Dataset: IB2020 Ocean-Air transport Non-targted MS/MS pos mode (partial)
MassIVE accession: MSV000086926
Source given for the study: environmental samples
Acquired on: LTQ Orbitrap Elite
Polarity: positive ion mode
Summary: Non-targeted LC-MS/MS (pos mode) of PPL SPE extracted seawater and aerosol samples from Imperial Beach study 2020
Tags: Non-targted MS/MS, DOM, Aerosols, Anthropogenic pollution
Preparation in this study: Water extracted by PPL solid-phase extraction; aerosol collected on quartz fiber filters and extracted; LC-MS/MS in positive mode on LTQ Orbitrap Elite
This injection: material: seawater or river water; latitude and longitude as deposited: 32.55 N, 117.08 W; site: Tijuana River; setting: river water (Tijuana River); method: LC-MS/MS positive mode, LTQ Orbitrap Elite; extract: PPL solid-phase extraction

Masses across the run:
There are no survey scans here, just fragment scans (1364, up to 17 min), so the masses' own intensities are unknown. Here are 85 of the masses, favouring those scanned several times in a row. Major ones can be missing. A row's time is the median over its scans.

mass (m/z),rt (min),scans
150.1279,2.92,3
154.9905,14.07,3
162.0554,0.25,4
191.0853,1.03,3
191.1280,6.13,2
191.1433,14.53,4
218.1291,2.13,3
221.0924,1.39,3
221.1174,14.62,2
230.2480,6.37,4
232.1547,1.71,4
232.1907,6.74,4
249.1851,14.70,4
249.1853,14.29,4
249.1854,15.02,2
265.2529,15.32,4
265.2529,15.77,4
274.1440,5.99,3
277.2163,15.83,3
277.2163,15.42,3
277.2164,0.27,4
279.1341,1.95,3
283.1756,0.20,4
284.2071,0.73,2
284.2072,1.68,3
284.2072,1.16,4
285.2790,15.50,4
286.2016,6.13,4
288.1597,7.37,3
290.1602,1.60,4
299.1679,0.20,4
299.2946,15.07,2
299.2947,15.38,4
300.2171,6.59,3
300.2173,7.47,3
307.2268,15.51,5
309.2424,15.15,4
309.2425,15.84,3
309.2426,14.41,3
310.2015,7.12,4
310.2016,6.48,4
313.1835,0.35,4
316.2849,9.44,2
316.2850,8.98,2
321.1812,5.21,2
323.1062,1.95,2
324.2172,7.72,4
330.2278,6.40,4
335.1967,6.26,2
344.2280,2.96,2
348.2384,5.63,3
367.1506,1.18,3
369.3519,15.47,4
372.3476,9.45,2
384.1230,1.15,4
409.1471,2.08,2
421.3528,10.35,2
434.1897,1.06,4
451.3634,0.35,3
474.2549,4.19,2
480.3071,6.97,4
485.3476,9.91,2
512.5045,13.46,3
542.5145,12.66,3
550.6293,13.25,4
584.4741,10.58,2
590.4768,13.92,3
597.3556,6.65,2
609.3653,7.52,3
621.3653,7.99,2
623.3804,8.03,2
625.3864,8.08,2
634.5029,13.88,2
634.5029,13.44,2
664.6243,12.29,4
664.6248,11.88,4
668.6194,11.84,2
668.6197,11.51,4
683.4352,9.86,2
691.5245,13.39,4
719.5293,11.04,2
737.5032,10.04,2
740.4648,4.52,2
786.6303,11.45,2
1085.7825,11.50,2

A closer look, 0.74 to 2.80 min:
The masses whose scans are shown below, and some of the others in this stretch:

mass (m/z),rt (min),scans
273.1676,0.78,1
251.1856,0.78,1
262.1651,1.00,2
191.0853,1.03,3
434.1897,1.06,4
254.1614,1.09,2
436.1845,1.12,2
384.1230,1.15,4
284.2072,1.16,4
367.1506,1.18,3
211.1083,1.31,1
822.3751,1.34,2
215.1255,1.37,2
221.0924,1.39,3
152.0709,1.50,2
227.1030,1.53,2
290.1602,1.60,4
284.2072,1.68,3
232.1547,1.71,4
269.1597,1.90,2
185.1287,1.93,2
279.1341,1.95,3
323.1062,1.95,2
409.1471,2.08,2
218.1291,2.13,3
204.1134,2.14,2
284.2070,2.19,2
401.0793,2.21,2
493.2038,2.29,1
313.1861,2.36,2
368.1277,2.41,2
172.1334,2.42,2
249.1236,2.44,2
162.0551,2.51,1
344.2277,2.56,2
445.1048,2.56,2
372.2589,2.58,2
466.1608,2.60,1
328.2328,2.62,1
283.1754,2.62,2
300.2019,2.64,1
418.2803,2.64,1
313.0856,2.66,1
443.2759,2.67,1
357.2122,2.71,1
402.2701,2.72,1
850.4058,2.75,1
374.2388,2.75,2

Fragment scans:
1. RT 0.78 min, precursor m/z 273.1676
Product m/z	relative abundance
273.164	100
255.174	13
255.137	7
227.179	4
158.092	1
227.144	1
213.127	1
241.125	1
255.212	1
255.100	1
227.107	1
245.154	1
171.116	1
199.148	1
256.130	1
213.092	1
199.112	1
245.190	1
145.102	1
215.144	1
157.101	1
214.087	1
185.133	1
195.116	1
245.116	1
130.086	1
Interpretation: By mass alone: 171.116 C13H15+, 158.092 C6H12N3O2+. No confident formula. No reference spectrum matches.

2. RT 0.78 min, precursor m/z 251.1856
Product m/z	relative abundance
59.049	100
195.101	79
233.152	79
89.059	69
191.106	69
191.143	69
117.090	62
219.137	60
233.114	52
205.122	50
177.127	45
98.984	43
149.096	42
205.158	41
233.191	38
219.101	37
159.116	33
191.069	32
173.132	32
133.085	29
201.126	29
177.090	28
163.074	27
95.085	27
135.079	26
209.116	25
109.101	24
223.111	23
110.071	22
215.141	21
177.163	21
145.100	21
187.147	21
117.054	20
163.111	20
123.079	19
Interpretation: Best ion formula, uncertain: C12H27O5+.

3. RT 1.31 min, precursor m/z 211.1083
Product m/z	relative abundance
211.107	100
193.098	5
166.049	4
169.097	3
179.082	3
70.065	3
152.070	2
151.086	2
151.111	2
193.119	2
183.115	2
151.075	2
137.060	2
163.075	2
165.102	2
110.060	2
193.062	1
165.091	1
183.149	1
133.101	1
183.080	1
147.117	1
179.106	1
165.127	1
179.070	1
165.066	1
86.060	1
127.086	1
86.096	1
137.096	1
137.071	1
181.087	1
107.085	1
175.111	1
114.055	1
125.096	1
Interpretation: Composition C10H15N2O3+; not identified further. A better scan would help confirm this.
Assigned peaks:
- m/z 70.065 C4H8N+ (C6H7NO3 lost)
- m/z 86.060 C4H8NO+ (C6H7NO2 lost)
- m/z 86.096 C5H12N+ (C5H3NO3 lost)
- m/z 107.085 C8H11+ (C2H4N2O3 lost)
- m/z 110.060 C6H8NO+ (C4H7NO2 lost)
- m/z 114.055 C5H8NO2+ (C5H7NO lost)
- m/z 125.096 C8H13O+ (C2H2N2O2 lost)
- m/z 127.086 C6H11N2O+ (C4H4O2 lost)
- m/z 137.060 C8H9O2+ (C2H6N2O lost)
- m/z 137.071 C7H9N2O+ (C3H6O2 lost)
- m/z 137.096 C9H13O+ (CH2N2O2 lost)
- m/z 151.075 C9H11O2+ (CH4N2O lost)
- m/z 151.086 C8H11N2O+ (C2H4O2 lost)
- m/z 152.070 C8H10NO2+ (C2H5NO lost)
- m/z 165.066 C8H9N2O2+ (C2H6O lost)
- m/z 165.102 C9H13N2O+ (CH2O2 lost)
- m/z 166.049 C8H8NO3+ (C2H7N lost)
- m/z 169.097 C8H13N2O2+ (C2H2O lost)
- m/z 211.107 C10H15N2O3+ (precursor)

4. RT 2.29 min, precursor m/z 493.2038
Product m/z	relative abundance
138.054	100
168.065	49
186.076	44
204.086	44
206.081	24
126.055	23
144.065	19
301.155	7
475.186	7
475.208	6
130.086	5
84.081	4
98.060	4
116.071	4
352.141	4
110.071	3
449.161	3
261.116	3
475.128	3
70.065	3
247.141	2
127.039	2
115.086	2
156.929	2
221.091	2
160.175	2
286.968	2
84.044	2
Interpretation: Ion C20H33N2O12+, likely [M+H]+ of C20H32N2O12; structure open.
Assigned peaks:
- m/z 84.081 C5H10N+
- m/z 98.060 C5H8NO+
- m/z 116.071 C5H10NO2+
- m/z 126.055 C6H8NO2+
- m/z 130.086 C6H12NO2+
- m/z 138.054 C7H8NO2+
- m/z 144.065 C6H10NO3+
- m/z 168.065 C8H10NO3+
- m/z 186.076 C8H12NO4+
- m/z 204.086 C8H14NO5+
- m/z 206.081 C11H12NO3+

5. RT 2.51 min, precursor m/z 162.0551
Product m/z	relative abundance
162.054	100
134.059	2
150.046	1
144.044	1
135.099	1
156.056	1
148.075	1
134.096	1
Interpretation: Ion C9H8NO2+, likely [M+H]+ of C9H7NO2; structure open.

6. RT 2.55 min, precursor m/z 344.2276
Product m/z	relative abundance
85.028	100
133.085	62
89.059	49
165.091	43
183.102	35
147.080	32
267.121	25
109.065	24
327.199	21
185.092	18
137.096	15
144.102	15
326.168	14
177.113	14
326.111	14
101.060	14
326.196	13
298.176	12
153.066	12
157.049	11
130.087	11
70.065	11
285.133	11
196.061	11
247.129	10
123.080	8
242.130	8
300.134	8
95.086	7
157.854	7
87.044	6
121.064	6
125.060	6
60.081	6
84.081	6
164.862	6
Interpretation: [M+NH4]+ of C14H30O8, probably heptaethylene glycol, OCCOCCOCCOCCOCCOCCOCCO. A better scan would help confirm this.
Chance of each structure for C14H30O8 [M+NH4]+:
- heptaethylene glycol, OCCOCCOCCOCCOCCOCCOCCO (0.87)
- none of these (0.13)
Assigned peaks:
- m/z 85.028 C4H5O2+
- m/z 87.044 C4H7O2+
- m/z 89.059 C4H9O2+ (piece *CCOCCO)
- m/z 95.086 C7H11+
- m/z 101.060 C5H9O2+
- m/z 109.065 C7H9O+
- m/z 121.064 C8H9O+
- m/z 123.080 C8H11O+
- m/z 125.060 C7H9O2+
- m/z 133.085 C6H13O3+ (piece *CCOCCOCCO)
- m/z 137.096 C9H13O+
- m/z 147.080 C10H11O+
- m/z 157.049 C7H9O4+
- m/z 165.091 C10H13O2+
- m/z 183.102 C10H15O3+

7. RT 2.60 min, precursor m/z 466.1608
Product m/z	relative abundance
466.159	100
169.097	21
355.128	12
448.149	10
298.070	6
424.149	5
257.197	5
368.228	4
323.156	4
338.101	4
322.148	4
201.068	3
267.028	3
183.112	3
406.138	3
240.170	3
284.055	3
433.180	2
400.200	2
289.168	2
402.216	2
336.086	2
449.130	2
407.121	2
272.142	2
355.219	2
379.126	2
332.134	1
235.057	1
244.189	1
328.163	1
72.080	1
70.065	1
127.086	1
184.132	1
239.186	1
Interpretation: Losses from the precursor: C2H2O to 424.149, C2H4O2 to 406.138. By mass alone: 169.097 C8H13N2O2+, 127.086 C6H11N2O+, 72.080 C4H10N+, 70.065 C4H8N+. No confident formula. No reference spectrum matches.

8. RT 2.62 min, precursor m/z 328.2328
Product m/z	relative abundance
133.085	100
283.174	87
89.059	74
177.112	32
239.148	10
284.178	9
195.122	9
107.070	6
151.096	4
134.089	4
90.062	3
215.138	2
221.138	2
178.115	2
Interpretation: Ion C14H34NO7+, likely [M+NH4]+ of C14H30O7; structure open.
Chance of each structure for C14H30O7 [M+NH4]+:
- CCOCCOCCOCCOCCOCCOCCO (0.61)
- none of these (0.39)
Assigned peaks:
- m/z 89.059 C4H9O2+
- m/z 107.070 C4H11O3+
- m/z 133.085 C6H13O3+
- m/z 151.096 C6H15O4+ (C8H19NO3 lost)
- m/z 177.112 C8H17O4+
- m/z 195.122 C8H19O5+ (C6H15NO2 lost)
- m/z 239.148 C10H23O6+ (C4H11NO lost)
- m/z 283.174 C12H27O7+ (C2H7N lost)

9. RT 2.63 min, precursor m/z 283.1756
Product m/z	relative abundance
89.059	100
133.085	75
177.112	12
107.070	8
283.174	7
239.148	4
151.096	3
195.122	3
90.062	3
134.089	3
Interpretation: C12H26O7, seen as [M+H]+. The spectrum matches Hexaethylene glycol, OCCOCCOCCOCCOCCOCCO (MSI level 2). Regioisomers cannot be ruled out by MS2.
Assigned peaks:
- m/z 89.059 C4H9O2+ (piece *CCOCCO)
- m/z 133.085 C6H13O3+ (piece *CCOCCOCCO)
- m/z 151.096 C6H15O4+ (piece *OCCOCCOCCO)
- m/z 177.112 C8H17O4+ (piece *CCOCCOCCOCCO)
- m/z 195.122 C8H19O5+ (piece *OCCOCCOCCOCCO)
- m/z 239.148 C10H23O6+ (C2H4O lost)
- m/z 283.174 C12H27O7+ (precursor)

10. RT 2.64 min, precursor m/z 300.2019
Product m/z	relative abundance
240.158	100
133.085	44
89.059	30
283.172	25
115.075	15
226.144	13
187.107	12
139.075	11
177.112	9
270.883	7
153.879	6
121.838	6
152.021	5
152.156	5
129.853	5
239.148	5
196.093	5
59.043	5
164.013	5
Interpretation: Appears at about the same time as scan 9, and the two masses fit one molecule, C12H26O7, as [M+H]+ there and [M+NH4]+ here. That would make the ion C12H30NO7+.

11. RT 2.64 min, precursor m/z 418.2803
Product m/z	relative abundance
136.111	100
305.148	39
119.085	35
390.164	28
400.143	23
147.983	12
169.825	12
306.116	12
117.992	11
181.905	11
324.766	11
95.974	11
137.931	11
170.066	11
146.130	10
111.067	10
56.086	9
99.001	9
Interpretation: By mass alone: 136.111 C9H14N+, 119.085 C9H11+. No confident formula. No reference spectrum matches.

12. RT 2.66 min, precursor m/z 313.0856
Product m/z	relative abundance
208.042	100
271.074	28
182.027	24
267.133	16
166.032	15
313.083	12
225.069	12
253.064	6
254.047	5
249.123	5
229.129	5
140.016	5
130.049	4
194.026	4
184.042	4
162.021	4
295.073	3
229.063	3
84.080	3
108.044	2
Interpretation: [M+H]+ of C13H16N2O5S, probably Acetaminophen mercapturate, CC(=O)Nc1ccc(O)c(SCC(NC(C)=O)C(=O)O)c1. Likely class: Carboxylic acids and derivatives.
Chance of each structure for C13H16N2O5S [M+H]+:
- Acetaminophen mercapturate, CC(=O)Nc1ccc(O)c(SCC(NC(C)=O)C(=O)O)c1 (0.72)
- CC(=O)Nc1ccc(O)cc1SCC(NC(C)=O)C(=O)O (0.04)
- none of these (0.24)
Assigned peaks:
- m/z 130.049 C5H8NO3+ (piece *CC(NC(C)=O)C(=O)O)
- m/z 140.016 C6H6NOS+ (C7H11NO4 lost)
- m/z 166.032 C8H8NOS+ (C5H9NO4 lost)
- m/z 182.027 C8H8NO2S+ (piece *Sc1cc(NC(C)=O)ccc1O)
- m/z 194.026 C9H8NO2S+ (C4H9NO3 lost)
- m/z 208.042 C10H10NO2S+ (C3H7NO3 lost)
- m/z 225.069 C10H13N2O2S+ (C3H4O3 lost)
- m/z 249.123 C13H17N2O3+ (O2S lost)
- m/z 253.064 C11H13N2O3S+ (C2H4O2 lost)
- m/z 254.047 C11H12NO4S+ (C2H5NO lost)
- m/z 271.074 C11H15N2O4S+ (C2H2O lost)
- m/z 313.083 C13H17N2O5S+ (precursor)

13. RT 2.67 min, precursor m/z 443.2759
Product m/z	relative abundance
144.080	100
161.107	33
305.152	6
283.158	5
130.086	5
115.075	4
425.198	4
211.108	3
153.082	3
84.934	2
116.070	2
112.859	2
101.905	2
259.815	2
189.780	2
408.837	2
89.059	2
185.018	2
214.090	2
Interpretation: By mass alone: 161.107 C10H13N2+, 144.080 C10H10N+. Candidate ion formulas, none certain: C22H39N2O7+ 0.20. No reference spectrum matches.

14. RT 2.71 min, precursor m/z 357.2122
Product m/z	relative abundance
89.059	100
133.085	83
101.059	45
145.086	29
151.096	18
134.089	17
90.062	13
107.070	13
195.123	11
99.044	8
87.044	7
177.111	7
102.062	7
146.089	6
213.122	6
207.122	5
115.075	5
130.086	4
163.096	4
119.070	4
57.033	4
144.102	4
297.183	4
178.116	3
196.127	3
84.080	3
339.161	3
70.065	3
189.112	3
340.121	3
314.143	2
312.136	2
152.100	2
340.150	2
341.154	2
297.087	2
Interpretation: By mass alone: 151.096 C6H15O4+, 145.086 C7H13O3+, 133.085 C6H13O3+, 107.070 C4H11O3+, 101.059 C5H9O2+, 99.044 C5H7O2+, 89.059 C4H9O2+, 87.044 C4H7O2+. Possible markers: 133.085 (polyethylene glycol unit), 89.059 (polyethylene glycol unit). Candidate ion formulas, none certain: C15H33O9+ 0.40. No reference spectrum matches. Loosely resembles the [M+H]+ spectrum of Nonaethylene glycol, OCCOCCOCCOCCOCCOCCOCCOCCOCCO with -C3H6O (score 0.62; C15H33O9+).

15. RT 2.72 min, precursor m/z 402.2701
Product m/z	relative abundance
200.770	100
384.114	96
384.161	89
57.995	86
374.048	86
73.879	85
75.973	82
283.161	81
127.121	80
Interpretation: Best ion formula, uncertain: C17H40NO9+. A better scan would help confirm this.

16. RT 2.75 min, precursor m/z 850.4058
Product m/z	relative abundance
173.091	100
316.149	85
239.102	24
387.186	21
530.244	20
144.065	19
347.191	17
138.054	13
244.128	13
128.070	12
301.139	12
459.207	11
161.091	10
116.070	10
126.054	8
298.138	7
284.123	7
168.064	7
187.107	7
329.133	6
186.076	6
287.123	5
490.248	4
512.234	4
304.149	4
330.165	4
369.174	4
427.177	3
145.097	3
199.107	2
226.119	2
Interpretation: Ion C35H60N7O17+, likely [M+H]+ of C35H59N7O17; structure open. Likely class: Carboxylic acids and derivatives.
Assigned peaks:
- m/z 116.070 C5H10NO2+
- m/z 126.054 C6H8NO2+
- m/z 128.070 C6H10NO2+
- m/z 138.054 C7H8NO2+
- m/z 144.065 C6H10NO3+
- m/z 161.091 C6H13N2O3+
- m/z 168.064 C8H10NO3+
- m/z 173.091 C7H13N2O3+
- m/z 186.076 C8H12NO4+
- m/z 187.107 C8H15N2O3+
- m/z 239.102 C11H15N2O4+
- m/z 244.128 C10H18N3O4+
- m/z 298.138 C13H20N3O5+
- m/z 304.149 C12H22N3O6+
- m/z 316.149 C13H22N3O6+
- m/z 329.133 C14H21N2O7+
- m/z 347.191 C14H27N4O6+
- m/z 387.186 C16H27N4O7+
- m/z 512.234 C22H34N5O9+

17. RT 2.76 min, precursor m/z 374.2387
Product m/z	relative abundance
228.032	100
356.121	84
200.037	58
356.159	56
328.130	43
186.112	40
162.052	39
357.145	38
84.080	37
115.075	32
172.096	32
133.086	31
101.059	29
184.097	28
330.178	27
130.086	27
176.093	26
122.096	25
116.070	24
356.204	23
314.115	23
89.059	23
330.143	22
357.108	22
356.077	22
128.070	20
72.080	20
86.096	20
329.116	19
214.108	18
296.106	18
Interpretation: Composition C15H36NO9+; not identified further. A better scan would help confirm this.

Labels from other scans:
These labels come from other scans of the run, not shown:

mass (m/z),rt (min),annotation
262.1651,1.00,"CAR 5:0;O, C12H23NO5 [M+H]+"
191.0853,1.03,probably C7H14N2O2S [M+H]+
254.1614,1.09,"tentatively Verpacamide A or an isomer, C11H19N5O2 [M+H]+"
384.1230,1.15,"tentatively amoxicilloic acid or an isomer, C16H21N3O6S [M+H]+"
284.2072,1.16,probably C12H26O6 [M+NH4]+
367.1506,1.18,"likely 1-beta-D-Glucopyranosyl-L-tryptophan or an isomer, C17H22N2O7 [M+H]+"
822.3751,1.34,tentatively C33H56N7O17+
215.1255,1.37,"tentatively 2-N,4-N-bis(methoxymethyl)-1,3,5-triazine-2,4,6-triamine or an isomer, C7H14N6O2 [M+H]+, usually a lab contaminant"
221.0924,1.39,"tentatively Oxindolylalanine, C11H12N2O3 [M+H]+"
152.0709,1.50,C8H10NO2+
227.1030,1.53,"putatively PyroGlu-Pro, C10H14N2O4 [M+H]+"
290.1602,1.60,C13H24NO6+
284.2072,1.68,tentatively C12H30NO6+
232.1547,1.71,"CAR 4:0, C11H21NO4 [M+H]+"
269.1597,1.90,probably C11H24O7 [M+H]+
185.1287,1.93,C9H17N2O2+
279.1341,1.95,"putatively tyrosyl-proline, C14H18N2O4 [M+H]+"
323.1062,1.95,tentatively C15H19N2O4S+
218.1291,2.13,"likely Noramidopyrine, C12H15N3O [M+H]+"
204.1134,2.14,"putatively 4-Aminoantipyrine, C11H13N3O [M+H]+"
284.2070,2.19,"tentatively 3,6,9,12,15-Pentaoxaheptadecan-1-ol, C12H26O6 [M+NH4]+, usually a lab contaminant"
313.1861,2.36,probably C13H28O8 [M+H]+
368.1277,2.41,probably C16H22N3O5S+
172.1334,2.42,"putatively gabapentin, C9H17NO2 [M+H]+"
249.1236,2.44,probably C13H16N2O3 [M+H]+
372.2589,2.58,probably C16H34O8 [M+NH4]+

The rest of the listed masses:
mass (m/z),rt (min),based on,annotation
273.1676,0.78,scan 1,unknown
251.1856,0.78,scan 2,tentatively C12H27O5+
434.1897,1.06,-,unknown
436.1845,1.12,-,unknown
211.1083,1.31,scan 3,probably C10H15N2O3+
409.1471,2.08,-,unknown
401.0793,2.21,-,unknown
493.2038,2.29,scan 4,probably C20H32N2O12 [M+H]+
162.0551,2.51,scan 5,probably C9H7NO2 [M+H]+
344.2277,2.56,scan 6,"likely heptaethylene glycol, C14H30O8 [M+NH4]+, usually a lab contaminant"
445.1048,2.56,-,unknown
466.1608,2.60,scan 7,unknown
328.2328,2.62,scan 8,probably C14H30O7 [M+NH4]+
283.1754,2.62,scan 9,"putatively Hexaethylene glycol, C12H26O7 [M+H]+, usually a lab contaminant"
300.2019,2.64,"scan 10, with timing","probably [M+NH4]+ of the molecule that gives 283.1754 (putatively Hexaethylene glycol), usually a lab contaminant"
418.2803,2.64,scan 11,unknown
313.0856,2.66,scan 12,"likely Acetaminophen mercapturate, C13H16N2O5S [M+H]+"
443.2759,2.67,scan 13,unknown
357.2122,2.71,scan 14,unknown
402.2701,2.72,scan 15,tentatively C17H40NO9+
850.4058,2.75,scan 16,probably C35H59N7O17 [M+H]+
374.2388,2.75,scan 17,probably C15H36NO9+

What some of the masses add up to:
- At 2.62 min, 2 masses probably come from one molecule, putatively Hexaethylene glycol (C12H26O7), usually a lab contaminant: 283.1754 [M+H]+ and 300.2019 [M+NH4]+.